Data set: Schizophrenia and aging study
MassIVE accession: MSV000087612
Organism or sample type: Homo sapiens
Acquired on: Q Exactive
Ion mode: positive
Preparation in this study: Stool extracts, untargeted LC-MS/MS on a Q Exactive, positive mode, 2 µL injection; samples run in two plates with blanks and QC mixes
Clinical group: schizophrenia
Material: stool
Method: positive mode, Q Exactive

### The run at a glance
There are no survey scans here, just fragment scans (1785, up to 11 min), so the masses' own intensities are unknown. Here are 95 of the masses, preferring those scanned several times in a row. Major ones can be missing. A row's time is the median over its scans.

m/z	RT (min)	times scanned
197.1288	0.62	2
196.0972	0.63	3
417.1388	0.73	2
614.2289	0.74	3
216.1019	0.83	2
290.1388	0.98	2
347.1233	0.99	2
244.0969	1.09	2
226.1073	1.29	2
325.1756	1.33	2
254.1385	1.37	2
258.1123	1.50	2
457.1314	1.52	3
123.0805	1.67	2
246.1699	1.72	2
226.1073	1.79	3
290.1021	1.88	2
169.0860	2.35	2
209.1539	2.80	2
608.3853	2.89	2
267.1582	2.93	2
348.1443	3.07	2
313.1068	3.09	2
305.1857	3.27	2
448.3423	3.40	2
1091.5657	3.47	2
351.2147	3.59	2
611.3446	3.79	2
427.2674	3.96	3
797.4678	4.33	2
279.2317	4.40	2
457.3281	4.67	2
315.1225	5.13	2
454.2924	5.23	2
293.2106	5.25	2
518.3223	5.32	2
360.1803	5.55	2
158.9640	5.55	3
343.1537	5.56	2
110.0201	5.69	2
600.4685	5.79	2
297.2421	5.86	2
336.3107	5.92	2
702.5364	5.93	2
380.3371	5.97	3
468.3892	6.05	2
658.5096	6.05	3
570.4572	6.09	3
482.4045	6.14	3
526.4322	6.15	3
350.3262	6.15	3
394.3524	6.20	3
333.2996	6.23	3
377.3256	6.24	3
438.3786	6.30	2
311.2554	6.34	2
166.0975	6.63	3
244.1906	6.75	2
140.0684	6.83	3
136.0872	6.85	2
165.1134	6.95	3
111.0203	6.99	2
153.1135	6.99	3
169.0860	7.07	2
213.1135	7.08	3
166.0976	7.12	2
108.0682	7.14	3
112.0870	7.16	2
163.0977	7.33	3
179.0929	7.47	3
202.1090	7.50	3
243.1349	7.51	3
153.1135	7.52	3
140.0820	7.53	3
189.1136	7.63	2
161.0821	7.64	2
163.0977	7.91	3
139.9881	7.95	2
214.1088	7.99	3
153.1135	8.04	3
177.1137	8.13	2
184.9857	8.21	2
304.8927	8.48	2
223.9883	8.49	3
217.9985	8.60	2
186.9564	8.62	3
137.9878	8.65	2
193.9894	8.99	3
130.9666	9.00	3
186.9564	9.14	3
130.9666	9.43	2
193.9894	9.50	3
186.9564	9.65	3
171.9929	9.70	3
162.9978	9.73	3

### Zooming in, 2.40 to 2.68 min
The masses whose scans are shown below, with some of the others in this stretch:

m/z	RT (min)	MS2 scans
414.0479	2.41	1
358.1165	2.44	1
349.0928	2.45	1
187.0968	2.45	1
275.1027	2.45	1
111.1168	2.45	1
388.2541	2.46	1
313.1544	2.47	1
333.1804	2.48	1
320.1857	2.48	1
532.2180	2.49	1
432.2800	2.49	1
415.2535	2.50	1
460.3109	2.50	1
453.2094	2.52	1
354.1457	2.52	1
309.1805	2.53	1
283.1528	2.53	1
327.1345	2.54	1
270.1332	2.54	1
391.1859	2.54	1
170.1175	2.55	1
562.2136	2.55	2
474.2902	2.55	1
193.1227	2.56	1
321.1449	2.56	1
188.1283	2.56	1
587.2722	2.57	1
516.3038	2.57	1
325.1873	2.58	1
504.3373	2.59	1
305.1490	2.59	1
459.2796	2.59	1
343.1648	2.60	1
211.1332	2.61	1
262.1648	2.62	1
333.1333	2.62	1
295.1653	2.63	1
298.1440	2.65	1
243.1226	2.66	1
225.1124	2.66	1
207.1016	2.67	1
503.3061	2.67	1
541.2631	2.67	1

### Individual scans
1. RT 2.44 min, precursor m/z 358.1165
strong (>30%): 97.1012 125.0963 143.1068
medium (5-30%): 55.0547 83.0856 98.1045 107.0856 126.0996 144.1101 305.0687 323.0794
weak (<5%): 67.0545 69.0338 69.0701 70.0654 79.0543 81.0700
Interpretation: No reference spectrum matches. Formula candidates: C12H24NO9S+ 0.57. Under C12H24NO9S+: fragment formulas: 323.0794 C12H19O8S+, 305.0687 C12H17O7S+, 143.1068 C8H15O2+, 125.0963 C8H13O+, 107.0856 C8H11+, 97.1012 C7H13+, 83.0856 C6H11+, 81.0700 C6H9+, 69.0338 C4H5O+, 67.0545 C5H7+, 55.0547 C4H7+. Mass differences fit H2O + NH3 to 323.0794.

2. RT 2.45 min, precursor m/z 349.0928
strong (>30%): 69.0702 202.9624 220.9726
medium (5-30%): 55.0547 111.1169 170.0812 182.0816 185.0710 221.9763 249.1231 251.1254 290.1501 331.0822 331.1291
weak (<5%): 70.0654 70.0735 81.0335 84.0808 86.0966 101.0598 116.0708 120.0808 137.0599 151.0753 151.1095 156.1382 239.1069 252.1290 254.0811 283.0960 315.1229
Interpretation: Ion C12H22NaO8S+, likely [M+Na]+ of C12H22O8S; structure open.
Peaks:
m/z 55.0547 C4H7+
m/z 69.0702 C5H9+
m/z 111.1169 C8H15+
m/z 151.1095 C8H16NaO+
m/z 202.9624 C4H4NaO6S+
m/z 220.9726 C4H6NaO7S+
m/z 251.1254 C12H20NaO4+ loss of H2O4S
m/z 331.0822 C12H20NaO7S+ loss of H2O

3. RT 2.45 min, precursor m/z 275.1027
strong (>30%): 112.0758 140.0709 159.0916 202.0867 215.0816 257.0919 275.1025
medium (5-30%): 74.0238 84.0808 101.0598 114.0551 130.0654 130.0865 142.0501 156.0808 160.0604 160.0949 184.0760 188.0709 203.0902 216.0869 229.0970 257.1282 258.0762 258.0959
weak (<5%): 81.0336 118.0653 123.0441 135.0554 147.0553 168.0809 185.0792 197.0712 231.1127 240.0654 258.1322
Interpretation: Ion C14H15N2O4+, likely [M+H]+ of C14H14N2O4; structure open.
Candidates for C14H14N2O4 [M+H]+, with the chance of each:
0.10 O=C(O)CC1NC(C(=O)O)Cc2c1[nH]c1ccccc21 (in silico)
0.08 CC1(C(=O)O)NC(C(=O)O)Cc2c1[nH]c1ccccc21
0.82 none of these
Peaks:
m/z 74.0238 C2H4NO2+
m/z 81.0336 C5H5O+
m/z 84.0808 C5H10N+
m/z 101.0598 C5H9O2+
m/z 112.0758 C6H10NO+
m/z 114.0551 C5H8NO2+
m/z 118.0653 C8H8N+
m/z 123.0441 C7H7O2+
m/z 130.0654 C9H8N+
m/z 135.0554 C7H7N2O+
m/z 140.0709 C7H10NO2+
m/z 142.0501 C6H8NO3+
m/z 156.0808 C11H10N+
m/z 159.0916 C10H11N2+
m/z 160.0604 C6H10NO4+
m/z 184.0760 C12H10NO+ loss of C2H5NO3
m/z 188.0709 C11H10NO2+ loss of C3H5NO2
m/z 202.0867 C12H12NO2+ loss of C2H3NO2
m/z 215.0816 C12H11N2O2+ loss of C2H4O2
m/z 229.0970 C13H13N2O2+ loss of CH2O2
m/z 231.1127 C13H15N2O2+ loss of CO2
m/z 240.0654 C14H10NO3+ loss of H2O + NH3
m/z 257.0919 C14H13N2O3+ loss of H2O
m/z 258.0762 C14H12NO4+ loss of NH3
m/z 275.1025 C14H15N2O4+ precursor

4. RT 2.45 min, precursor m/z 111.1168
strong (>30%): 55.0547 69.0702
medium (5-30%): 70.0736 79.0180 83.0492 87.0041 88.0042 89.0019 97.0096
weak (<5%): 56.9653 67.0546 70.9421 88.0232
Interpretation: The ion is C8H15+.
Peaks:
m/z 55.0547 C4H7+ loss of C4H8
m/z 69.0702 C5H9+ loss of C3H6

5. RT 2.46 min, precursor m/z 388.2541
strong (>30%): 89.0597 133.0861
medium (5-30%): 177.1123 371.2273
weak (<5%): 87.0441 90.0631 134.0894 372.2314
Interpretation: [M+NH4]+ of C16H34O9, probably Octaethylene glycol, OCCOCCOCCOCCOCCOCCOCCOCCO. Likely class: Organooxygen compounds.
Candidates for C16H34O9 [M+NH4]+, with the chance of each:
0.89 Octaethylene glycol, OCCOCCOCCOCCOCCOCCOCCOCCO
0.11 none of these
Peaks:
m/z 87.0441 C4H7O2+
m/z 89.0597 C4H9O2+ (piece *CCOCCO)
m/z 133.0861 C6H13O3+ (piece *CCOCCOCCO)
m/z 177.1123 C8H17O4+ (piece *CCOCCOCCOCCO)
m/z 371.2273 C16H35O9+ loss of NH3

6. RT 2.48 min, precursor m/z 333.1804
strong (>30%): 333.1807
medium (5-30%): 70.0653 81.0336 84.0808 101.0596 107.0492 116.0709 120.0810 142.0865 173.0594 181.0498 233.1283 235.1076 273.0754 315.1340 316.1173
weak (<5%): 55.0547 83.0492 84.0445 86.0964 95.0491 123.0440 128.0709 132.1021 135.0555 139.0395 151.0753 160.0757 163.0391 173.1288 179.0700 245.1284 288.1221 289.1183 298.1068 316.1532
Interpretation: Ion C18H25N2O4+, likely [M+H]+ of C18H24N2O4; structure open.
Peaks:
m/z 55.0547 C4H7+
m/z 70.0653 C4H8N+
m/z 81.0336 C5H5O+
m/z 83.0492 C5H7O+
m/z 84.0445 C4H6NO+
m/z 84.0808 C5H10N+
m/z 86.0964 C5H12N+
m/z 95.0491 C6H7O+
m/z 101.0596 C5H9O2+
m/z 107.0492 C7H7O+
m/z 116.0709 C5H10NO2+
m/z 120.0810 C8H10N+
m/z 123.0440 C7H7O2+
m/z 128.0709 C6H10NO2+
m/z 132.1021 C6H14NO2+
m/z 135.0555 C7H7N2O+
m/z 139.0395 C7H7O3+
m/z 142.0865 C7H12NO2+
m/z 151.0753 C9H11O2+
m/z 160.0757 C10H10NO+
m/z 163.0391 C9H7O3+
m/z 173.0594 C11H9O2+
m/z 173.1288 C8H17N2O2+
m/z 179.0700 C10H11O3+
m/z 181.0498 C9H9O4+
m/z 233.1283 C13H17N2O2+
m/z 235.1076 C12H15N2O3+ loss of C6H10O
m/z 245.1284 C14H17N2O2+ loss of C4H8O2
m/z 289.1183 C15H17N2O4+ loss of C3H8
m/z 333.1807 C18H25N2O4+ precursor

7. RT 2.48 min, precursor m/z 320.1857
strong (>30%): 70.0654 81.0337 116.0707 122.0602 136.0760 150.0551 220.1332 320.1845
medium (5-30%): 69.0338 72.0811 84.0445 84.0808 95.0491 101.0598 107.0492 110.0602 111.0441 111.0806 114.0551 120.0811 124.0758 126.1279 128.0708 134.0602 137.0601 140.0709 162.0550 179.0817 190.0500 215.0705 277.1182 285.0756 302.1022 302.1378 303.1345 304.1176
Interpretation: Ion C18H26NO4+, likely [M+H]+ of C18H25NO4; structure open.
Peaks:
m/z 69.0338 C4H5O+
m/z 70.0654 C4H8N+
m/z 72.0811 C4H10N+
m/z 81.0337 C5H5O+
m/z 84.0445 C4H6NO+
m/z 84.0808 C5H10N+
m/z 95.0491 C6H7O+
m/z 101.0598 C5H9O2+
m/z 107.0492 C7H7O+
m/z 110.0602 C6H8NO+
m/z 111.0441 C6H7O2+
m/z 111.0806 C7H11O+
m/z 114.0551 C5H8NO2+
m/z 116.0707 C5H10NO2+
m/z 120.0811 C8H10N+
m/z 122.0602 C7H8NO+
m/z 124.0758 C7H10NO+
m/z 126.1279 C8H16N+
m/z 128.0708 C6H10NO2+
m/z 134.0602 C8H8NO+
m/z 136.0760 C8H10NO+
m/z 137.0601 C8H9O2+
m/z 140.0709 C7H10NO2+
m/z 150.0551 C8H8NO2+
m/z 162.0550 C9H8NO2+
m/z 190.0500 C10H8NO3+
m/z 220.1332 C13H18NO2+
m/z 320.1845 C18H26NO4+ precursor

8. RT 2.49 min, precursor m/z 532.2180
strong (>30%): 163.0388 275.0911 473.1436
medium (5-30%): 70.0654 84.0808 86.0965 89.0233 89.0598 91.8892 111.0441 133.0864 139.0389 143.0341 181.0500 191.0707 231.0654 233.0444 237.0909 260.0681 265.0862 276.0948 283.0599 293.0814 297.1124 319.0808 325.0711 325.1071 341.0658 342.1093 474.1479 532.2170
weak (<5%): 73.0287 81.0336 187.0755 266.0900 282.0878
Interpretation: Ion formula probably C27H34NO10+. This scan alone may not settle the call.
Peaks:
m/z 70.0654 C4H8N+
m/z 73.0287 C3H5O2+
m/z 81.0336 C5H5O+
m/z 84.0808 C5H10N+
m/z 86.0965 C5H12N+
m/z 89.0233 C3H5O3+
m/z 89.0598 C4H9O2+
m/z 111.0441 C6H7O2+
m/z 133.0864 C6H13O3+
m/z 139.0389 C7H7O3+
m/z 143.0341 C6H7O4+
m/z 163.0388 C9H7O3+
m/z 181.0500 C9H9O4+
m/z 187.0755 C12H11O2+
m/z 191.0707 C11H11O3+
m/z 231.0654 C13H11O4+
m/z 233.0444 C12H9O5+
m/z 237.0909 C16H13O2+
m/z 265.0862 C17H13O3+
m/z 275.0911 C15H15O5+
m/z 283.0599 C16H11O5+
m/z 293.0814 C18H13O4+
m/z 297.1124 C18H17O4+
m/z 319.0808 C16H15O7+
m/z 325.0711 C18H13O6+
m/z 325.1071 C19H17O5+
m/z 341.0658 C18H13O7+
m/z 342.1093 C19H18O6+•
m/z 473.1436 C24H25O10+ loss of C3H9N
m/z 532.2170 C27H34NO10+ precursor

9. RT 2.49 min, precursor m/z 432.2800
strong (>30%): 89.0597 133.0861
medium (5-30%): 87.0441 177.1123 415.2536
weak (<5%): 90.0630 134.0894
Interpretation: [M+NH4]+ of C18H38O10, probably Nonaethylene glycol, OCCOCCOCCOCCOCCOCCOCCOCCOCCO. Likely class: Organooxygen compounds.
Candidates for C18H38O10 [M+NH4]+, with the chance of each:
0.88 Nonaethylene glycol, OCCOCCOCCOCCOCCOCCOCCOCCOCCO
0.12 none of these
Peaks:
m/z 87.0441 C4H7O2+
m/z 89.0597 C4H9O2+ (piece *CCOCCO)
m/z 133.0861 C6H13O3+ (piece *CCOCCOCCO)
m/z 177.1123 C8H17O4+ (piece *CCOCCOCCOCCO)
m/z 415.2536 C18H39O10+ loss of NH3

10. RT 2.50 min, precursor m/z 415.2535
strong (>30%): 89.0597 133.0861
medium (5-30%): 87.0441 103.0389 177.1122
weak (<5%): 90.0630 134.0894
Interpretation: Appears at about the same time as scan 9, and together they fit one molecule, C18H38O10, as [M+NH4]+ there and [M+H]+ here. [M+H]+ of C18H38O10. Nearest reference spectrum Nonaethylene glycol, OCCOCCOCCOCCOCCOCCOCCOCCOCCO; the fit is partial, so an isomer is as likely. Belongs to Organooxygen compounds.
Peaks:
m/z 87.0441 C4H7O2+
m/z 89.0597 C4H9O2+
m/z 133.0861 C6H13O3+
m/z 177.1122 C8H17O4+

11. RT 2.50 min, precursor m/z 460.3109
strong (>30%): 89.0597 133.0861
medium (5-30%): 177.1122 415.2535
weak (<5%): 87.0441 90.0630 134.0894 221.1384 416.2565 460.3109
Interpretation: Tentatively PEG-10EO, CCOCCOCCOCCOCCOCCOCCOCCOCCOCCO (C20H42O10, [M+NH4]+). Likely class: Organooxygen compounds.
Candidates for C20H42O10 [M+NH4]+, with the chance of each:
0.55 PEG-10EO, CCOCCOCCOCCOCCOCCOCCOCCOCCOCCO
0.45 none of these
Peaks:
m/z 87.0441 C4H7O2+
m/z 89.0597 C4H9O2+
m/z 133.0861 C6H13O3+
m/z 177.1122 C8H17O4+
m/z 415.2535 C18H39O10+ loss of C2H7N
m/z 460.3109 C20H46NO10+ precursor

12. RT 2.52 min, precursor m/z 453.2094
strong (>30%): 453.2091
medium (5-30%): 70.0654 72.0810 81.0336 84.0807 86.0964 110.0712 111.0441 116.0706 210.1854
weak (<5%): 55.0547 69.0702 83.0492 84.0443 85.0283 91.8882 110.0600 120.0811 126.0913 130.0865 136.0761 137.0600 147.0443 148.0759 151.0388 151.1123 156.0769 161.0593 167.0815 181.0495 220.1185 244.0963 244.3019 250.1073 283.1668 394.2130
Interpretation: Appears at about the same time as scan 9, and together they fit one molecule, C18H38O10, as [M+NH4]+ there and [M+K]+ here. From this scan alone: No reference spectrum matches. Formula candidates: C19H29N6O7+ 0.33. Low-mass fragments fit 167.0815 C8H11N2O2+, 156.0769 C6H10N3O2+, 151.1123 C10H15O+, 137.0600 C8H9O2+, 136.0761 C8H10NO+, 130.0865 C6H12NO2+, 126.0913 C7H12NO+, 120.0811 C8H10N+, 116.0706 C5H10NO2+, 111.0441 C6H7O2+, 110.0712 C5H8N3+, 110.0600 C6H8NO+, 86.0964 C5H12N+, 85.0283 C4H5O2+, 84.0807 C5H10N+, 84.0443 C4H6NO+, 83.0492 C5H7O+, 81.0336 C5H5O+, 72.0810 C4H10N+, 70.0654 C4H8N+, 69.0702 C5H9+, 55.0547 C4H7+.

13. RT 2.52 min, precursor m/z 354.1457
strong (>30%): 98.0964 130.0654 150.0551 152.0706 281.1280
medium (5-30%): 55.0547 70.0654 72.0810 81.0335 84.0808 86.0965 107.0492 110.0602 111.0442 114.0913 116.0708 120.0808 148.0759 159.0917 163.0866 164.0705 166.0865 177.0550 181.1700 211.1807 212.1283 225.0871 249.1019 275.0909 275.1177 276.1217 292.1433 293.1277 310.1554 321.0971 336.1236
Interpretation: Ion formula probably C19H20N3O4+.
Candidates for C19H19N3O4 [M+H]+, with the chance of each:
0.44 Cc1ncc(CO)c(C2NC(C(=O)O)Cc3c2[nH]c2ccccc32)c1O
0.56 none of these
Peaks:
m/z 55.0547 C4H7+
m/z 70.0654 C4H8N+
m/z 72.0810 C4H10N+
m/z 81.0335 C5H5O+
m/z 84.0808 C5H10N+
m/z 86.0965 C5H12N+
m/z 98.0964 C6H12N+
m/z 107.0492 C7H7O+
m/z 110.0602 C6H8NO+
m/z 111.0442 C6H7O2+
m/z 114.0913 C6H12NO+
m/z 116.0708 C5H10NO2+
m/z 120.0808 C8H10N+
m/z 130.0654 C9H8N+
m/z 148.0759 C9H10NO+
m/z 150.0551 C8H8NO2+
m/z 152.0706 C8H10NO2+
m/z 159.0917 C10H11N2+
m/z 163.0866 C9H11N2O+
m/z 164.0705 C9H10NO2+
m/z 166.0865 C9H12NO2+
m/z 177.0550 C10H9O3+
m/z 225.0871 C10H13N2O4+
m/z 249.1019 C16H13N2O+
m/z 275.0909 C13H13N3O4+•
m/z 275.1177 C18H15N2O+ loss of CH5NO3
m/z 281.1280 C17H17N2O2+ loss of C2H3NO2
m/z 293.1277 C18H17N2O2+ loss of CH3NO2
m/z 310.1554 C18H20N3O2+ loss of CO2

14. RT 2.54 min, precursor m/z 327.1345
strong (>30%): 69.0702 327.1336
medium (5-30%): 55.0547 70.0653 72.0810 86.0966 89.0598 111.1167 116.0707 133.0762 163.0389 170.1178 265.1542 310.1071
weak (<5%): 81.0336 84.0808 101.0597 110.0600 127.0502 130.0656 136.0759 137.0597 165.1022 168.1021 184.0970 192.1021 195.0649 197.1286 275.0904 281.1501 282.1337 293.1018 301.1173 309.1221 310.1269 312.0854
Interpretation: C18H19N2O4+ fits the precursor's mass; [M+H]+ of C18H18N2O4. Structure not assigned.
Peaks:
m/z 55.0547 C4H7+
m/z 69.0702 C5H9+
m/z 70.0653 C4H8N+
m/z 72.0810 C4H10N+
m/z 81.0336 C5H5O+
m/z 84.0808 C5H10N+
m/z 86.0966 C5H12N+
m/z 101.0597 C5H9O2+
m/z 110.0600 C6H8NO+
m/z 116.0707 C5H10NO2+
m/z 127.0502 C5H7N2O2+
m/z 130.0656 C9H8N+
m/z 133.0762 C8H9N2+
m/z 136.0759 C8H10NO+
m/z 137.0597 C8H9O2+
m/z 163.0389 C9H7O3+
m/z 165.1022 C9H13N2O+
m/z 168.1021 C9H14NO2+
m/z 184.0970 C9H14NO3+
m/z 192.1021 C11H14NO2+
m/z 195.0649 C10H11O4+
m/z 310.1071 C18H16NO4+ loss of NH3
m/z 327.1336 C18H19N2O4+ precursor

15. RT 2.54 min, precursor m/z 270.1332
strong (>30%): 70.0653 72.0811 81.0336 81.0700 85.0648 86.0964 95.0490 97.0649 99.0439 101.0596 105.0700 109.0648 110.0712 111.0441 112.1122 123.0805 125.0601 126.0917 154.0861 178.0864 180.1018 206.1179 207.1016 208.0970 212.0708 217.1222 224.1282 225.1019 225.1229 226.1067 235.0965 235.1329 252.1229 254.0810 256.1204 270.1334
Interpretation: Ion C13H20NO5+, likely [M+H]+ of C13H19NO5; structure open.
Peaks:
m/z 70.0653 C4H8N+
m/z 72.0811 C4H10N+
m/z 81.0336 C5H5O+
m/z 81.0700 C6H9+
m/z 85.0648 C5H9O+
m/z 86.0964 C5H12N+
m/z 95.0490 C6H7O+
m/z 97.0649 C6H9O+
m/z 99.0439 C5H7O2+
m/z 101.0596 C5H9O2+
m/z 105.0700 C8H9+
m/z 109.0648 C7H9O+
m/z 111.0441 C6H7O2+
m/z 112.1122 C7H14N+
m/z 123.0805 C8H11O+
m/z 125.0601 C7H9O2+
m/z 126.0917 C7H12NO+
m/z 154.0861 C8H12NO2+
m/z 178.0864 C10H12NO2+ loss of C3H8O3
m/z 180.1018 C10H14NO2+ loss of C3H6O3
m/z 206.1179 C12H16NO2+ loss of CH2O2 + H2O
m/z 207.1016 C12H15O3+ loss of CH5NO2
m/z 208.0970 C11H14NO3+ loss of C2H6O2
m/z 224.1282 C12H18NO3+ loss of CH2O2
m/z 226.1067 C11H16NO4+ loss of C2H4O
m/z 235.0965 C13H15O4+ loss of H2O + NH3
m/z 252.1229 C13H18NO4+ loss of H2O
m/z 270.1334 C13H20NO5+ precursor

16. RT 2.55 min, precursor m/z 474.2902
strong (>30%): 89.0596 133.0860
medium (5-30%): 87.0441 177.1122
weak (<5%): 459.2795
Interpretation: Ion C20H44NO11+, likely [M+NH4]+ of C20H40O11; structure open.
Candidates for C20H40O11 [M+NH4]+, with the chance of each:
0.07 O=C(O)CCCOCCOCCOCCOCCOCCOCCOCCOCCO (in silico)
0.06 COC(=O)CCOCCOCCOCCOCCOCCOCCOCCOCCO
0.87 none of these
Peaks:
m/z 87.0441 C4H7O2+
m/z 89.0596 C4H9O2+
m/z 133.0860 C6H13O3+
m/z 177.1122 C8H17O4+

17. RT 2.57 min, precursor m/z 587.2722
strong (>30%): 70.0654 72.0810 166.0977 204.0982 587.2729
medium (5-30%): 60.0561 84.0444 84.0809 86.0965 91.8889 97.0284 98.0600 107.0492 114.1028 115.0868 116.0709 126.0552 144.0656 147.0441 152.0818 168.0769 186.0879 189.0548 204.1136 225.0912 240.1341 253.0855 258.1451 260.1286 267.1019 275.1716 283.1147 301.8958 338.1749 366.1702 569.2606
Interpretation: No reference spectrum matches. Formula: undetermined. Low-mass fragments fit 168.0769 C7H10N3O2+, 166.0977 C8H12N3O+, 152.0818 C7H10N3O+, 144.0656 C6H10NO3+, 126.0552 C6H8NO2+, 116.0709 C5H10NO2+, 115.0868 C5H11N2O+, 114.1028 C5H12N3+, 107.0492 C7H7O+, 98.0600 C5H8NO+, 97.0284 C5H5O2+, 86.0965 C5H12N+, 84.0809 C5H10N+, 84.0444 C4H6NO+, 72.0810 C4H10N+, 70.0654 C4H8N+.

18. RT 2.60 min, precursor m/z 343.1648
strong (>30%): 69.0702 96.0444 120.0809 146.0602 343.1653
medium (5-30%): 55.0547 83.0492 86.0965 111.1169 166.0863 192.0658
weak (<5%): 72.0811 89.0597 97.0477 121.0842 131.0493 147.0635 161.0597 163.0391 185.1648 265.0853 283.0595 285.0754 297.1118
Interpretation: Ion C19H23N2O4+, likely [M+H]+ of C19H22N2O4; structure open. Likely class: Carboxylic acids and derivatives.
Peaks:
m/z 55.0547 C4H7+
m/z 69.0702 C5H9+
m/z 83.0492 C5H7O+
m/z 86.0965 C5H12N+
m/z 96.0444 C5H6NO+
m/z 111.1169 C8H15+
m/z 120.0809 C8H10N+
m/z 146.0602 C9H8NO+
m/z 166.0863 C9H12NO2+
m/z 192.0658 C10H10NO3+
m/z 297.1118 C18H17O4+ loss of CH6N2
m/z 343.1653 C19H23N2O4+ precursor

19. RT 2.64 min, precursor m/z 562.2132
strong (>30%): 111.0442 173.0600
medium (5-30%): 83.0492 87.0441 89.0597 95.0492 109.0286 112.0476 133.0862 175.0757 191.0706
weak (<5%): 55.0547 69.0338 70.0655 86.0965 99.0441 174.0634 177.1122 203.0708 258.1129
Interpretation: Best formula C24H32O14 as [M+NH4]+; not identified further.
Peaks:
m/z 69.0338 C4H5O+
m/z 83.0492 C5H7O+
m/z 87.0441 C4H7O2+
m/z 89.0597 C4H9O2+
m/z 95.0492 C6H7O+
m/z 99.0441 C5H7O2+
m/z 109.0286 C6H5O2+
m/z 111.0442 C6H7O2+
m/z 133.0862 C6H13O3+
m/z 173.0600 C11H9O2+
m/z 175.0757 C11H11O2+
m/z 191.0706 C11H11O3+

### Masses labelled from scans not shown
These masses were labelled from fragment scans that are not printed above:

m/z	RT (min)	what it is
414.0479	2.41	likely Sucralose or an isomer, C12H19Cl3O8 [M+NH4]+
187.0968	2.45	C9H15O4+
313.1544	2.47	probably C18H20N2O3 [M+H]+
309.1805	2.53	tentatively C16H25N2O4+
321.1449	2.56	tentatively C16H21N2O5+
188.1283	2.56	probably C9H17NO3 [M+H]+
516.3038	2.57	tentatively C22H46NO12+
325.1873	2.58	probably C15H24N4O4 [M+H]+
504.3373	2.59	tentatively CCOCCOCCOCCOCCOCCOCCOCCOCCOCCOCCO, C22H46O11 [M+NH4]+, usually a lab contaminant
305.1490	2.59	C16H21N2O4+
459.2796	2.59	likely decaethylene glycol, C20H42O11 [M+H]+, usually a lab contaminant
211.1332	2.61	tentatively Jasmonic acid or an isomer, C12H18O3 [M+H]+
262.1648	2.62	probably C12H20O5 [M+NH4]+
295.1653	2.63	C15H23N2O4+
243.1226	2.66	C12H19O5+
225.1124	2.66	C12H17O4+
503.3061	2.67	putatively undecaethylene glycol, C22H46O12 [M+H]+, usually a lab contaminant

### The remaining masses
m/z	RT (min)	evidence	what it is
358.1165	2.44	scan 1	not assigned
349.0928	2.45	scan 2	probably C12H22O8S [M+Na]+
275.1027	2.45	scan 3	probably C14H14N2O4 [M+H]+
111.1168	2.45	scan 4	C8H15+
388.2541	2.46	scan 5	likely Octaethylene glycol, C16H34O9 [M+NH4]+, usually a lab contaminant
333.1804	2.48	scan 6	probably C18H24N2O4 [M+H]+
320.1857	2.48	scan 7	probably C18H25NO4 [M+H]+
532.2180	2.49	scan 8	tentatively C27H34NO10+
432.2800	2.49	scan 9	likely Nonaethylene glycol, C18H38O10 [M+NH4]+, usually a lab contaminant
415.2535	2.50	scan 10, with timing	probably [M+H]+ of the molecule that gives 432.2800 (likely Nonaethylene glycol), usually a lab contaminant
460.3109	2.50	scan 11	tentatively PEG-10EO, C20H42O10 [M+NH4]+, usually a lab contaminant
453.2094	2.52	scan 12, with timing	probably [M+K]+ of the molecule that gives 432.2800 (likely Nonaethylene glycol), usually a lab contaminant
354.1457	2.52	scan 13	tentatively C19H20N3O4+
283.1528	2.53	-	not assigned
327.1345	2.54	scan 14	probably C18H18N2O4 [M+H]+
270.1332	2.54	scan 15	probably C13H19NO5 [M+H]+
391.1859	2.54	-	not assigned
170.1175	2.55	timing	probably [M+H-H2O]+ of the molecule that gives 188.1283 (C9H17NO3)
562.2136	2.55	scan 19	probably C24H32O14 [M+NH4]+
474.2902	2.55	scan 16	probably C20H40O11 [M+NH4]+
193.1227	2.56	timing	probably [M+H-H2O]+ of the molecule that gives 211.1332 (tentatively Jasmonic acid or an isomer)
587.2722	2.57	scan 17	not assigned
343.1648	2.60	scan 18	probably C19H22N2O4 [M+H]+
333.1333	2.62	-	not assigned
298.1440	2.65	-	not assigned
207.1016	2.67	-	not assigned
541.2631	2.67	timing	probably [M+K]+ of the molecule that gives 503.3061 (putatively undecaethylene glycol), usually a lab contaminant

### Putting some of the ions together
- At 2.49 min, 3 masses probably come from one molecule, likely Nonaethylene glycol (C18H38O10), usually a lab contaminant: 432.2800 [M+NH4]+, 415.2535 [M+H]+ and 453.2094 [M+K]+.
- At 2.56 min, 2 masses probably come from one molecule, C9H17NO3: 188.1283 [M+H]+ and 170.1175 [M+H-H2O]+.
- At 2.61 min, 2 masses probably come from one molecule, tentatively Jasmonic acid or an isomer (C12H18O3): 211.1332 [M+H]+ and 193.1227 [M+H-H2O]+.
- At 2.67 min, 2 masses probably come from one molecule, putatively undecaethylene glycol (C22H46O12), usually a lab contaminant: 503.3061 [M+H]+ and 541.2631 [M+K]+.